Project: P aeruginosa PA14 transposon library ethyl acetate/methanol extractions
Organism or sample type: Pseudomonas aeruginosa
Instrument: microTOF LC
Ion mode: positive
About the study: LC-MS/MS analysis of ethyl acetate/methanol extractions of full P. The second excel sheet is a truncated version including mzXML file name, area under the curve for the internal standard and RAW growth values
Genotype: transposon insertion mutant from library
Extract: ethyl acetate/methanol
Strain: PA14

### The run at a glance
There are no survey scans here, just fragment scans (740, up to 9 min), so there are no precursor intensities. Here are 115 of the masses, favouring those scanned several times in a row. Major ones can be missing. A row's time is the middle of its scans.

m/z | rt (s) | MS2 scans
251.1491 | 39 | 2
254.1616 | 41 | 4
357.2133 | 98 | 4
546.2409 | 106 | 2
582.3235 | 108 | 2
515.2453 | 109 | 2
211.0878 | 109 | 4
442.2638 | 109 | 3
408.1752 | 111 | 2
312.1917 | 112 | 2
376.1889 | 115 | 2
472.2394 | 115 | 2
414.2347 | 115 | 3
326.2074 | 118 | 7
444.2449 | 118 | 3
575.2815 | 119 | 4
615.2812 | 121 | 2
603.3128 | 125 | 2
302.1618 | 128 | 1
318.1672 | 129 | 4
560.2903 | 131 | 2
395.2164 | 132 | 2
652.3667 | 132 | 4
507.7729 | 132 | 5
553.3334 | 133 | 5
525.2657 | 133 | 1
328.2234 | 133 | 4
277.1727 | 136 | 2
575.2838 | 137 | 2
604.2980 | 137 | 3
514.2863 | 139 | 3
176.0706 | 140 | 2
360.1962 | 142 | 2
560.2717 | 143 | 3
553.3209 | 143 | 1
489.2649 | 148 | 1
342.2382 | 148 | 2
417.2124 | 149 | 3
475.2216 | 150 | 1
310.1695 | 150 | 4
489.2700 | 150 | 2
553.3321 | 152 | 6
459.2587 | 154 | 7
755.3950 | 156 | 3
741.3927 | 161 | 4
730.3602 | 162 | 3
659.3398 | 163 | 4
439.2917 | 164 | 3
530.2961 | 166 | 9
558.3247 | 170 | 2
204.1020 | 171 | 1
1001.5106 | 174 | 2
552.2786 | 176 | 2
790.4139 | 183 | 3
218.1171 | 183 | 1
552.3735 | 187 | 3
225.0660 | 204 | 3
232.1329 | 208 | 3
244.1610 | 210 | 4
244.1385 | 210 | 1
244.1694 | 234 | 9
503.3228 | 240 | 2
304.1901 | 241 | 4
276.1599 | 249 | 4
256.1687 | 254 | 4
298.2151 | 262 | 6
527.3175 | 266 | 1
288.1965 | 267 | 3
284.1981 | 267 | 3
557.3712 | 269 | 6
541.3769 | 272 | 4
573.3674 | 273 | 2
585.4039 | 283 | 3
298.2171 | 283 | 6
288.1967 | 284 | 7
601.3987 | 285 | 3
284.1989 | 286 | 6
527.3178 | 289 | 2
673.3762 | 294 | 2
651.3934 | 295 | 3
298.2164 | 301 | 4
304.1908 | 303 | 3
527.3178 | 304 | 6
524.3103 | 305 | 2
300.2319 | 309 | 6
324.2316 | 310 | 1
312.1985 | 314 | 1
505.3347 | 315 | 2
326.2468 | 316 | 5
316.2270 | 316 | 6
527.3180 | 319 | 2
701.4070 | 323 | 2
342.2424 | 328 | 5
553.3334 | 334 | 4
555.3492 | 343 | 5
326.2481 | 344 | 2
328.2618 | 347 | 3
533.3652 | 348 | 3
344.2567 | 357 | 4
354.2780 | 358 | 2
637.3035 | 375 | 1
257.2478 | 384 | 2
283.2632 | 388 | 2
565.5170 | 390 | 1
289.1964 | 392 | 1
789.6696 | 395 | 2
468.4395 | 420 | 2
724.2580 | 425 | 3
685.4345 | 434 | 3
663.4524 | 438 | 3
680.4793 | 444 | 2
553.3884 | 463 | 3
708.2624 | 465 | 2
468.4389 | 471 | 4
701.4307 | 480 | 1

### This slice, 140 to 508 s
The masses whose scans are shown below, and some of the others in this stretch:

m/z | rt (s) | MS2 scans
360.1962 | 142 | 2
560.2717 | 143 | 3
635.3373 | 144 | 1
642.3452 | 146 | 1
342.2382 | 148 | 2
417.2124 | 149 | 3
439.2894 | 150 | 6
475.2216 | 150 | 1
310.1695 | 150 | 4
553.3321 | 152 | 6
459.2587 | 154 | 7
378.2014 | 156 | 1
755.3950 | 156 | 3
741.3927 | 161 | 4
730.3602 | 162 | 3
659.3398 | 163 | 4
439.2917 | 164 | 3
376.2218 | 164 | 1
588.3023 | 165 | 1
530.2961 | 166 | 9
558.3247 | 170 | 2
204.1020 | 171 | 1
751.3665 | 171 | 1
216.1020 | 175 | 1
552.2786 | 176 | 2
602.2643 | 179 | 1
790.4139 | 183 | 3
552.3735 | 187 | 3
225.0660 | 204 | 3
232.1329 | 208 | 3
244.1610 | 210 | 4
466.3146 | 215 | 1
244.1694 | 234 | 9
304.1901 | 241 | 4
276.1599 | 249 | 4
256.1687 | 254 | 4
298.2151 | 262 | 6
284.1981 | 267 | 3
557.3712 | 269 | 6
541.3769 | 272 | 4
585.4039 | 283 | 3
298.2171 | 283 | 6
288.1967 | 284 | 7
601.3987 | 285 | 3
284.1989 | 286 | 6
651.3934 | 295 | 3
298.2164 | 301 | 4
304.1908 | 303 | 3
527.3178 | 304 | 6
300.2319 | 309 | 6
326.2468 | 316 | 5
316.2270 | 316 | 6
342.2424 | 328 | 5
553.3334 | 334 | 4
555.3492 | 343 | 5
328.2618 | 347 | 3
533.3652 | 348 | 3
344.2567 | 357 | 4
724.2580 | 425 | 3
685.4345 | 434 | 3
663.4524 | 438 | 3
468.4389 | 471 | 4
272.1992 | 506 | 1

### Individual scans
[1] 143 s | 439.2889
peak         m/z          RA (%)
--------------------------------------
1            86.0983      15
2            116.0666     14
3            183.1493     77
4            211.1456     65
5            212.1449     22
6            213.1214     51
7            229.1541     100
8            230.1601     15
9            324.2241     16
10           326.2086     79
Best ion formula, uncertain: C22H39N4O5+. This scan alone may not settle the call. (p = 0.61).
Peak formulas, by exact mass:
m/z 229.1541 C11H21N2O3+
m/z 212.1449 C15H18N+
m/z 183.1493 C10H19N2O+
m/z 86.0983 C5H12N+

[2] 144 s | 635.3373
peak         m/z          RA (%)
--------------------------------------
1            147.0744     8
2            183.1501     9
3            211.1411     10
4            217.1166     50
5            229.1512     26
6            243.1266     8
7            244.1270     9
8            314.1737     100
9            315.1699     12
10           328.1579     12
Best ion formula, uncertain: C30H47N6O9+. This scan alone may not settle the call. (p = 0.71).
Peak formulas, by exact mass:
m/z 243.1266 C13H15N4O+
m/z 211.1411 C6H19N4O4+
m/z 183.1501 C10H19N2O+

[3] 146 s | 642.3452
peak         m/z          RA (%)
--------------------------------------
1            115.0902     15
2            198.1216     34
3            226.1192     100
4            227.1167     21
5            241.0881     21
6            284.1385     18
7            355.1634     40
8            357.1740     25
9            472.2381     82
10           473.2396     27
C28H48N7O10+; most likely C28H47N7O10 as [M+H]+. No structure assigned. This scan alone may not settle the call. (p = 0.79).
Peak formulas, by exact mass:
m/z 227.1167 C14H15N2O+
m/z 226.1192 C10H16N3O3+

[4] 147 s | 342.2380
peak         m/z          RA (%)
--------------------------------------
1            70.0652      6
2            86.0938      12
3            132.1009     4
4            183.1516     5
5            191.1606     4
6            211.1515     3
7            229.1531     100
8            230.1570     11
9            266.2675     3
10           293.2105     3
Likely diprotin A, CCC(C)C(N)C(=O)N1CCCC1C(=O)NC(C(=O)O)C(C)CC or a close isomer (C17H31N3O4, [M+H]+). (p = 0.88).
Peak formulas, by exact mass:
m/z 229.1531 C11H21N2O3+ loss of C6H11NO
m/z 70.0652 C4H8N+
Structure candidates for C17H31N3O4 [M+H]+, most likely first:
diprotin A, CCC(C)C(N)C(=O)N1CCCC1C(=O)NC(C(=O)O)C(C)CC: 37%
Ile-Pro-Leu, CCC(C)C(N)C(=O)N1CCCC1C(=O)NC(CC(C)C)C(=O)O: 6%
Leu-Pro-Ile, CCC(C)C(NC(=O)C1CCCN1C(=O)C(N)CC(C)C)C(=O)O: 5%
none of these: 52%

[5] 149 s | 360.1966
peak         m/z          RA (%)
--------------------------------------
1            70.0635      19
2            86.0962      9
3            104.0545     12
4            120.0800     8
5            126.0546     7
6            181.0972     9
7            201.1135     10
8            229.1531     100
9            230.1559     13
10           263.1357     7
Best ion formula, uncertain: C16H30N3O4S+. This scan alone may not settle the call. (p = 0.62).
Peak formulas, by exact mass:
m/z 229.1531 C11H21N2O3+ loss of C5H9NOS
m/z 201.1135 C10H17O4+ loss of C6H13N3S
m/z 181.0972 C9H13N2O2+ loss of C7H17NO2S
m/z 126.0546 C6H8NO2+
m/z 120.0800 C8H10N+
m/z 104.0545 C4H10NS+
m/z 86.0962 C5H12N+
m/z 70.0635 C4H8N+
Structure candidates for C16H29N3O4S [M+H]+, most likely first:
Met-Pro-Ile, CCC(C)C(NC(=O)C1CCCN1C(=O)C(N)CCSC)C(=O)O: 21%
Met-Pro-Leu, CSCCC(N)C(=O)N1CCCC1C(=O)NC(CC(C)C)C(=O)O: 5%
none of these: 74%

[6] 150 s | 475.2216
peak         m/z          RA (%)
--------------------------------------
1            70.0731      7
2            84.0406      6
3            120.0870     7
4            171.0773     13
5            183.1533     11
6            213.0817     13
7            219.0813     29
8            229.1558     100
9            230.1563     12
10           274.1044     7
C20H35N4O7S+; most likely C20H34N4O7S as [M+H]+. No structure assigned. This scan alone may not settle the call. (p = 0.88).
Peak formulas, by exact mass:
m/z 229.1558 C11H21N2O3+
m/z 171.0773 C7H11N2O3+

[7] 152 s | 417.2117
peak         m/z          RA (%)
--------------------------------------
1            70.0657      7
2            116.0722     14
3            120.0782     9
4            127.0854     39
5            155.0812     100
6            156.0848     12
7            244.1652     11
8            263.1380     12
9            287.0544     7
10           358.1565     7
C21H29N4O5+; most likely C21H28N4O5 as [M+H]+. No structure assigned. This scan alone may not settle the call. (p = 0.73).
Peak formulas, by exact mass:
m/z 244.1652 C11H22N3O3+ loss of C10H7NO2
m/z 155.0812 C7H11N2O2+
m/z 127.0854 C6H11N2O+
m/z 116.0722 C5H10NO2+
m/z 70.0657 C4H8N+
Structure candidates for C21H28N4O5 [M+H]+, most likely first:
NC(Cc1ccccc1)C(=O)N1CCCC1C(=O)NCC(=O)N1CCCC1C(=O)O: 15%
NCC(=O)N1CCCC1C(=O)NC(Cc1ccccc1)C(=O)N1CCCC1C(=O)O (in silico): 3%
O=C(CNC(=O)C1CCCN1)NC(Cc1ccccc1)C(=O)N1CCCC1C(=O)O (in silico): 3%
none of these: 79%

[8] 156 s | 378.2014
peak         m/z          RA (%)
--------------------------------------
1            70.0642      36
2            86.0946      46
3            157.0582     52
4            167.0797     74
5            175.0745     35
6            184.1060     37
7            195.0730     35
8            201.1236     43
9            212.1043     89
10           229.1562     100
Reads as magnesium adduct ion (MgC18H30N2O5+). (p = 0.60)

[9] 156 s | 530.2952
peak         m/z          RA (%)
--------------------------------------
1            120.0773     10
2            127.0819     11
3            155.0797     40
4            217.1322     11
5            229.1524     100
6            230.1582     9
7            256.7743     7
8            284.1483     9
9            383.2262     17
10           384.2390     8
[M+H]+ of C27H39N5O6; a weak lead is CCC(C)C(NC(=O)C1CCCN1C(=O)CNC(=O)C1CCCN1C(=O)C(N)Cc1ccccc1)C(=O)O or something close to it. This scan alone may not settle the call. (p = 0.51).
Peak formulas, by exact mass:
m/z 384.2390 C21H30N5O2+ loss of C6H10O4
m/z 229.1524 C11H21N2O3+
m/z 217.1322 C13H17N2O+
m/z 120.0773 C3H10N3O2+
Structure candidates for C27H39N5O6 [M+H]+, most likely first:
CCC(C)C(NC(=O)C1CCCN1C(=O)CNC(=O)C1CCCN1C(=O)C(N)Cc1ccccc1)C(=O)O: 29%
CC(C)CC(NC(=O)C1CCCN1C(=O)CNC(=O)C1CCCN1C(=O)C(N)Cc1ccccc1)C(=O)O (in silico): 7%
CCC(C)C(NC(=O)C1CCCN1C(=O)C(Cc1ccccc1)NC(=O)C1CCCN1C(=O)CN)C(=O)O: 3%
none of these: 61%

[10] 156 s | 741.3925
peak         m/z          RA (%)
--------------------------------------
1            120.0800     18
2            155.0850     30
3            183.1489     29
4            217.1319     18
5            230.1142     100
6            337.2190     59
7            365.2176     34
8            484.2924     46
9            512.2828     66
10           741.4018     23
[M+H]+ of C36H52N8O9; a weak lead is CCC(C)C(NC(=O)C1CCCN1C(=O)CNC(=O)C1CCCN1C(=O)C(N)Cc1ccccc1)C(=O)N1CCCC1C(=O)NC(CC(N)=O)C(=O)O or something close to it. (p = 0.67). Class: Polypeptides.
Peak formulas, by exact mass:
m/z 183.1489 C10H19N2O+
m/z 155.0850 C12H11+
m/z 120.0800 C8H10N+

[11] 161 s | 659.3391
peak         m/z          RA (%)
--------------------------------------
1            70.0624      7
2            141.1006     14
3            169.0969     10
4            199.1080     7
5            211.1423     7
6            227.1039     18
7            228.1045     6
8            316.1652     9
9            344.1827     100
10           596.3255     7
Best ion formula, uncertain: C32H47N6O9+. (p = 0.58).
Peak formulas, by exact mass:
m/z 199.1080 C9H15N2O3+
m/z 169.0969 C8H13N2O2+
Structure candidates for C32H46N6O9 [M+H]+, most likely first:
CC(NC(=O)C1CCCN1)C(=O)NC(Cc1ccccc1)C(=O)N1CCCC1C(=O)NC(CCCCNC(=O)CCC(=O)O)C(=O)O (in silico): 11%
none of these: 89%

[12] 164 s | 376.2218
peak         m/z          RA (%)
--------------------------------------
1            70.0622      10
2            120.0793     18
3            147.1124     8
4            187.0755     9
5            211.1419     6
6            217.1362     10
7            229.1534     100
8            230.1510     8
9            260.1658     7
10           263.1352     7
Best ion formula, uncertain: C20H30N3O4+. (p = 0.58).
Peak formulas, by exact mass:
m/z 260.1658 C16H22NO2+ loss of C4H8N2O2
m/z 230.1510 C10H20N3O3+ loss of C10H10O
m/z 229.1534 C11H21N2O3+ loss of C9H9NO
m/z 211.1419 C11H19N2O2+ loss of C9H11NO2
m/z 187.0755 C12H11O2+ loss of C8H19N3O2
m/z 147.1124 C6H15N2O2+
m/z 120.0793 C8H10N+
Structure candidates for C20H29N3O4 [M+H]+, most likely first:
Phe-Pro-Ile, CCC(C)C(NC(=O)C1CCCN1C(=O)C(N)Cc1ccccc1)C(=O)O: 38%
none of these: 62%

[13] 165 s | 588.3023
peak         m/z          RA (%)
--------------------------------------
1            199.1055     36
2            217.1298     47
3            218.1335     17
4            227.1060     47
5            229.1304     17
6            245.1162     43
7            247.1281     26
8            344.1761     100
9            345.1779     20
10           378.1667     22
C29H42N5O8+; most likely C29H41N5O8 as [M+H]+. No structure assigned. This scan alone may not settle the call. (p = 0.83).
Peak formulas, by exact mass:
m/z 344.1761 C10H26N5O8+
m/z 247.1281 C10H19N2O5+
m/z 245.1162 C15H17O3+
m/z 229.1304 C9H17N4O3+
m/z 227.1060 C15H15O2+
m/z 217.1298 C8H17N4O3+

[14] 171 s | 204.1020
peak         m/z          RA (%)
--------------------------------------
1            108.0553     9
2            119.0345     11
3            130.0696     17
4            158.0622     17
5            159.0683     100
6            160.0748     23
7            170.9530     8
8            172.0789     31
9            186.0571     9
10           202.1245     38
Best ion formula, uncertain: C12H14NO2+. (p = 0.71).
Peak formulas, by exact mass:
m/z 160.0748 C10H10NO+ loss of C2H4O
Structure candidates for C12H13NO2 [M+H]+, most likely first:
OCCNc1ccc(O)c2ccccc12 (in silico): 10%
none of these: 90%

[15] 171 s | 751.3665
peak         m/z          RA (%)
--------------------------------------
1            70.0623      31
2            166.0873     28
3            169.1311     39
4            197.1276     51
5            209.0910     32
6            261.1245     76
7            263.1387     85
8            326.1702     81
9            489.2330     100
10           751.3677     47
Likely CC(C)C(NC(=O)C1CCCN1C(=O)C(N)Cc1ccc(O)cc1)C(=O)NC(CCC(=O)O)C(=O)N1CCCC1C(=O)NC(Cc1ccccc1)C(=O)O or a close isomer (C38H50N6O10, [M+H]+). (p = 0.75). Class: Carboxylic acids and derivatives.
Peak formulas, by exact mass:
m/z 751.3677 C38H51N6O10+ (precursor)
m/z 263.1387 C14H19N2O3+
m/z 209.0910 C10H13N2O3+
m/z 197.1276 C10H17N2O2+
m/z 166.0873 C9H12NO2+

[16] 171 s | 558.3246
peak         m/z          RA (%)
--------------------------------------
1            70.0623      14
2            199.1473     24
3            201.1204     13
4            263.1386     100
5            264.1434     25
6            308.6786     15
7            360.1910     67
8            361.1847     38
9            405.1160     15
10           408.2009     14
[M+H]+ of C29H43N5O6; a weak lead is CC(C)C(N)C(=O)NC(C(=O)N1CCCC1C(=O)N1CCCC1C(=O)NC(Cc1ccccc1)C(=O)O)C(C)C or something close to it. This scan alone may not settle the call. (p = 0.60).
Peak formulas, by exact mass:
m/z 361.1847 C18H25N4O4+ loss of C11H19NO2
m/z 263.1386 C14H19N2O3+
m/z 199.1473 C15H19+

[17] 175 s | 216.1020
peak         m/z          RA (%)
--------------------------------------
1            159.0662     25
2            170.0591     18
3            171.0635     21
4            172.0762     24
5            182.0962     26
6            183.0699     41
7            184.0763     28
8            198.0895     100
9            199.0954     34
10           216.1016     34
C13H14NO2+; most likely C13H13NO2 as [M+H]+. No structure assigned. (p = 0.81).
Peak formulas, by exact mass:
m/z 216.1016 C13H14NO2+ (precursor)
m/z 198.0895 C13H12NO+ loss of H2O
m/z 184.0763 C12H10NO+ loss of CH4O
m/z 172.0762 C11H10NO+ loss of C2H4O
m/z 170.0591 C11H8NO+ loss of C2H6O

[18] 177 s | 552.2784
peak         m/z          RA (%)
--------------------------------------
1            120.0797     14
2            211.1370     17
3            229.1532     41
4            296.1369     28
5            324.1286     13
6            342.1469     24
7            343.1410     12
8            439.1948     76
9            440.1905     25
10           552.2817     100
Best ion formula, uncertain: C27H39N5NaO6+. This ion alone may not settle the call. (p = 0.73)

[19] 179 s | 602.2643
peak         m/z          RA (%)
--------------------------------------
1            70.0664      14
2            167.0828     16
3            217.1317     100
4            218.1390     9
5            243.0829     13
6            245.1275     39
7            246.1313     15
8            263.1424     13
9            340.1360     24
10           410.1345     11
C29H40N5O7S+; most likely C29H39N5O7S as [M+H]+. No structure assigned. This scan alone may not settle the call. (p = 0.86).
Peak formulas, by exact mass:
m/z 245.1275 C14H17N2O2+
m/z 167.0828 C8H11N2O2+
m/z 70.0664 C4H8N+
Structure candidates for C29H39N5O7S [M+H]+, most likely first:
CSCCC(NC(=O)C1CCC(=O)N1)C(=O)N1CCCC1C(=O)NC(Cc1ccccc1)C(=O)N1CCCC1C(=O)O (in silico): 18%
none of these: 82%

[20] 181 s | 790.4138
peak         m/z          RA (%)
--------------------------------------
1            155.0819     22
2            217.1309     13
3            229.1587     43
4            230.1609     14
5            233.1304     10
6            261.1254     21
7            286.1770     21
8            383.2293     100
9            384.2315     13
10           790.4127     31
[M+H]+ of C41H55N7O9; a weak lead is CCC(C)C(NC(=O)C1CCCN1C(=O)CNC(=O)C1CCCN1C(=O)C(Cc1ccccc1)NC(=O)C1CCCN1C(=O)C(N)Cc1ccc(O)cc1)C(=O)O or something close to it. (p = 0.59).
Peak formulas, by exact mass:
m/z 790.4127 C41H56N7O9+ (precursor)
m/z 229.1587 C16H21O+
m/z 155.0819 C7H11N2O2+

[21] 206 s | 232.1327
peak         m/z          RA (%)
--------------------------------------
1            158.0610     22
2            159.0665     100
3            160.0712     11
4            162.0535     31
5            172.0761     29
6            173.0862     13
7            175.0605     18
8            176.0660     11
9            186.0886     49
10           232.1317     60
Tentatively 1-hydroxy-2-pentylquinolin-4-one, CCCCCc1cc(=O)c2ccccc2n1O (C14H17NO2, [M+H]+). (p = 0.53). Class: Quinolines and derivatives. This scan alone may not settle the call.
Peak formulas, by exact mass:
m/z 232.1317 C14H18NO2+ (precursor)
m/z 172.0761 C11H10NO+ loss of C3H8O
m/z 162.0535 C9H8NO2+ loss of C5H10
m/z 158.0610 C10H8NO+ loss of C4H10O
Structure candidates for C14H17NO2 [M+H]+, most likely first:
1-hydroxy-2-pentylquinolin-4-one, CCCCCc1cc(=O)c2ccccc2n1O: 53%
none of these: 47%

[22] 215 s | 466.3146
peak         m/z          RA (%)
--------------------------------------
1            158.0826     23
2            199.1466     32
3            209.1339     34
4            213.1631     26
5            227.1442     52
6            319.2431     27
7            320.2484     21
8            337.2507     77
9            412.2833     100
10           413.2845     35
Likely glycocholic acid, CC(CCC(=O)NCC(=O)O)C1CCC2C3C(O)CC4CC(O)CCC4(C)C3CC(O)C12C (C26H43NO6, [M+H]+). (p = 0.78). Class: Steroids and steroid derivatives.
Peak formulas, by exact mass:
m/z 412.2833 C26H38NO3+ loss of 3 H2O
m/z 337.2507 C24H33O+
m/z 319.2431 C24H31+
m/z 227.1442 C16H19O+
m/z 213.1631 C16H21+
m/z 209.1339 C16H17+
m/z 199.1466 C15H19+
m/z 158.0826 C7H12NO3+
Structure candidates for C26H43NO6 [M+H]+, most likely first:
glycocholic acid, CC(CCC(=O)NCC(=O)O)C1CCC2C3C(O)CC4CC(O)CCC4(C)C3CC(O)C12C: 78%
CC(CCC(=O)NCC(=O)O)C1CCC2C3(O)CCC4CC(O)CCC4(C)C3CC(O)C12C: 6%
none of these: 16%

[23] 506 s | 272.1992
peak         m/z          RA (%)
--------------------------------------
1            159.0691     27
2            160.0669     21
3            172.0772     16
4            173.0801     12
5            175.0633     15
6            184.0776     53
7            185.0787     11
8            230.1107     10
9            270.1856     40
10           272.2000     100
Best ion formula, uncertain: C18H26NO+. This scan alone may not settle the call.

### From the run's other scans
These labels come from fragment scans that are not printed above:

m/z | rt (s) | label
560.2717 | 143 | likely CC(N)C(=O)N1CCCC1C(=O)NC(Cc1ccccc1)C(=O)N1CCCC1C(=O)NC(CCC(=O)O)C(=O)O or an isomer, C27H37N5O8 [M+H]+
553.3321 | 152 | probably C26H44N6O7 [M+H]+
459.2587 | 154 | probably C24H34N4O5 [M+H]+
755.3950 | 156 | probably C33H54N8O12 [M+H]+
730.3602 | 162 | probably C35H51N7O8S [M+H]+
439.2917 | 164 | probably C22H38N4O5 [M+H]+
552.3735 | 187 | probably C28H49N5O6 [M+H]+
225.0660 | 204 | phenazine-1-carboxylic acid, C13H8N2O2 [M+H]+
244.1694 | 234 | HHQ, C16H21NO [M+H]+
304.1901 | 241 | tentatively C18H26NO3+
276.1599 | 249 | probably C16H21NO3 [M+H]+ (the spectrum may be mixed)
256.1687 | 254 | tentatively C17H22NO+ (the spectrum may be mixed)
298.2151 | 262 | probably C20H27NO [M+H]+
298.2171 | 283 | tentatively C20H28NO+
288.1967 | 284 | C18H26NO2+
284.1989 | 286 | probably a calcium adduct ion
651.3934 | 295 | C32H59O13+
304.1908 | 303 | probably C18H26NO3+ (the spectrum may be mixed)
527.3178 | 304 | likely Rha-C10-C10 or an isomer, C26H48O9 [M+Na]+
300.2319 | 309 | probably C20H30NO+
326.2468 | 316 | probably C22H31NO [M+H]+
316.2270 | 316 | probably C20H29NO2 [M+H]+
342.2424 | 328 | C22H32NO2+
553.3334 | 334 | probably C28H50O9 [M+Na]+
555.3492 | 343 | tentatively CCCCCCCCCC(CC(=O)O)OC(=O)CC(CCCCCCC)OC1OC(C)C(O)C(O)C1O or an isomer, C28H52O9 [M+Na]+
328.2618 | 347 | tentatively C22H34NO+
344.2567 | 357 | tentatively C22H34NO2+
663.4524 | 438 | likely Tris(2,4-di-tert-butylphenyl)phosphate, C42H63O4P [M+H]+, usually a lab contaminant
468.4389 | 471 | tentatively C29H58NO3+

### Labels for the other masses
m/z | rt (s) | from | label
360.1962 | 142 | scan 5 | tentatively C16H30N3O4S+
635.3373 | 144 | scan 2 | tentatively C30H47N6O9+
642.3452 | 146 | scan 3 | probably C28H47N7O10 [M+H]+
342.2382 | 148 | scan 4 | likely diprotin A or an isomer, C17H31N3O4 [M+H]+
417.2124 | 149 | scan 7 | probably C21H28N4O5 [M+H]+
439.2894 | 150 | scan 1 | tentatively C22H39N4O5+
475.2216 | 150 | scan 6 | probably C20H34N4O7S [M+H]+
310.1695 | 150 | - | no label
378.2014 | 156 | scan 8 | probably a magnesium adduct ion
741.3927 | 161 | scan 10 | tentatively CCC(C)C(NC(=O)C1CCCN1C(=O)CNC(=O)C1CCCN1C(=O)C(N)Cc1ccccc1)C(=O)N1CCCC1C(=O)NC(CC(N)=O)C(=O)O or an isomer, C36H52N8O9 [M+H]+
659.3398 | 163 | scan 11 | tentatively C32H47N6O9+
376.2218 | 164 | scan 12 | tentatively C20H30N3O4+
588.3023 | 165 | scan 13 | probably C29H41N5O8 [M+H]+
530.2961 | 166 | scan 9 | tentatively CCC(C)C(NC(=O)C1CCCN1C(=O)CNC(=O)C1CCCN1C(=O)C(N)Cc1ccccc1)C(=O)O or an isomer, C27H39N5O6 [M+H]+
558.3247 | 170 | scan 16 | tentatively CC(C)C(N)C(=O)NC(C(=O)N1CCCC1C(=O)N1CCCC1C(=O)NC(Cc1ccccc1)C(=O)O)C(C)C or an isomer, C29H43N5O6 [M+H]+
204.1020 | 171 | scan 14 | tentatively C12H14NO2+
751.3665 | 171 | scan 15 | likely CC(C)C(NC(=O)C1CCCN1C(=O)C(N)Cc1ccc(O)cc1)C(=O)NC(CCC(=O)O)C(=O)N1CCCC1C(=O)NC(Cc1ccccc1)C(=O)O or an isomer, C38H50N6O10 [M+H]+
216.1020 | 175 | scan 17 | probably C13H13NO2 [M+H]+
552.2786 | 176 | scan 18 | tentatively C27H39N5NaO6+
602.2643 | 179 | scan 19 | probably C29H39N5O7S [M+H]+
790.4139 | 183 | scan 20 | tentatively CCC(C)C(NC(=O)C1CCCN1C(=O)CNC(=O)C1CCCN1C(=O)C(Cc1ccccc1)NC(=O)C1CCCN1C(=O)C(N)Cc1ccc(O)cc1)C(=O)O or an isomer, C41H55N7O9 [M+H]+
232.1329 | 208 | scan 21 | tentatively 1-hydroxy-2-pentylquinolin-4-one, C14H17NO2 [M+H]+
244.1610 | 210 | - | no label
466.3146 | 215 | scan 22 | likely glycocholic acid, C26H43NO6 [M+H]+
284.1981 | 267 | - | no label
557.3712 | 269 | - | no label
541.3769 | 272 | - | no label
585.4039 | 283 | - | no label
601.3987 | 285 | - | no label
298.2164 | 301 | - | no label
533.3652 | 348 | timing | probably [M+H]+ of the molecule that gives 555.3492 (C28H52O9)
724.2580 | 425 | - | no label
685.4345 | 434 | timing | probably [M+Na]+ of the molecule that gives 663.4524 (likely Tris(2,4-di-tert-butylphenyl)phosphate), usually a lab contaminant
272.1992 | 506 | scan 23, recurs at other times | tentatively C18H26NO+ (perhaps background, or a peak's tail)

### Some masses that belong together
- At 343 s, 2 masses probably come from one molecule, tentatively CCCCCCCCCC(CC(=O)O)OC(=O)CC(CCCCCCC)OC1OC(C)C(O)C(O)C1O or an isomer (C28H52O9): 555.3492 [M+Na]+ and 533.3652 [M+H]+.
- At 438 s, 2 masses probably come from one molecule, likely Tris(2,4-di-tert-butylphenyl)phosphate (C42H63O4P), usually a lab contaminant: 663.4524 [M+H]+ and 685.4345 [M+Na]+.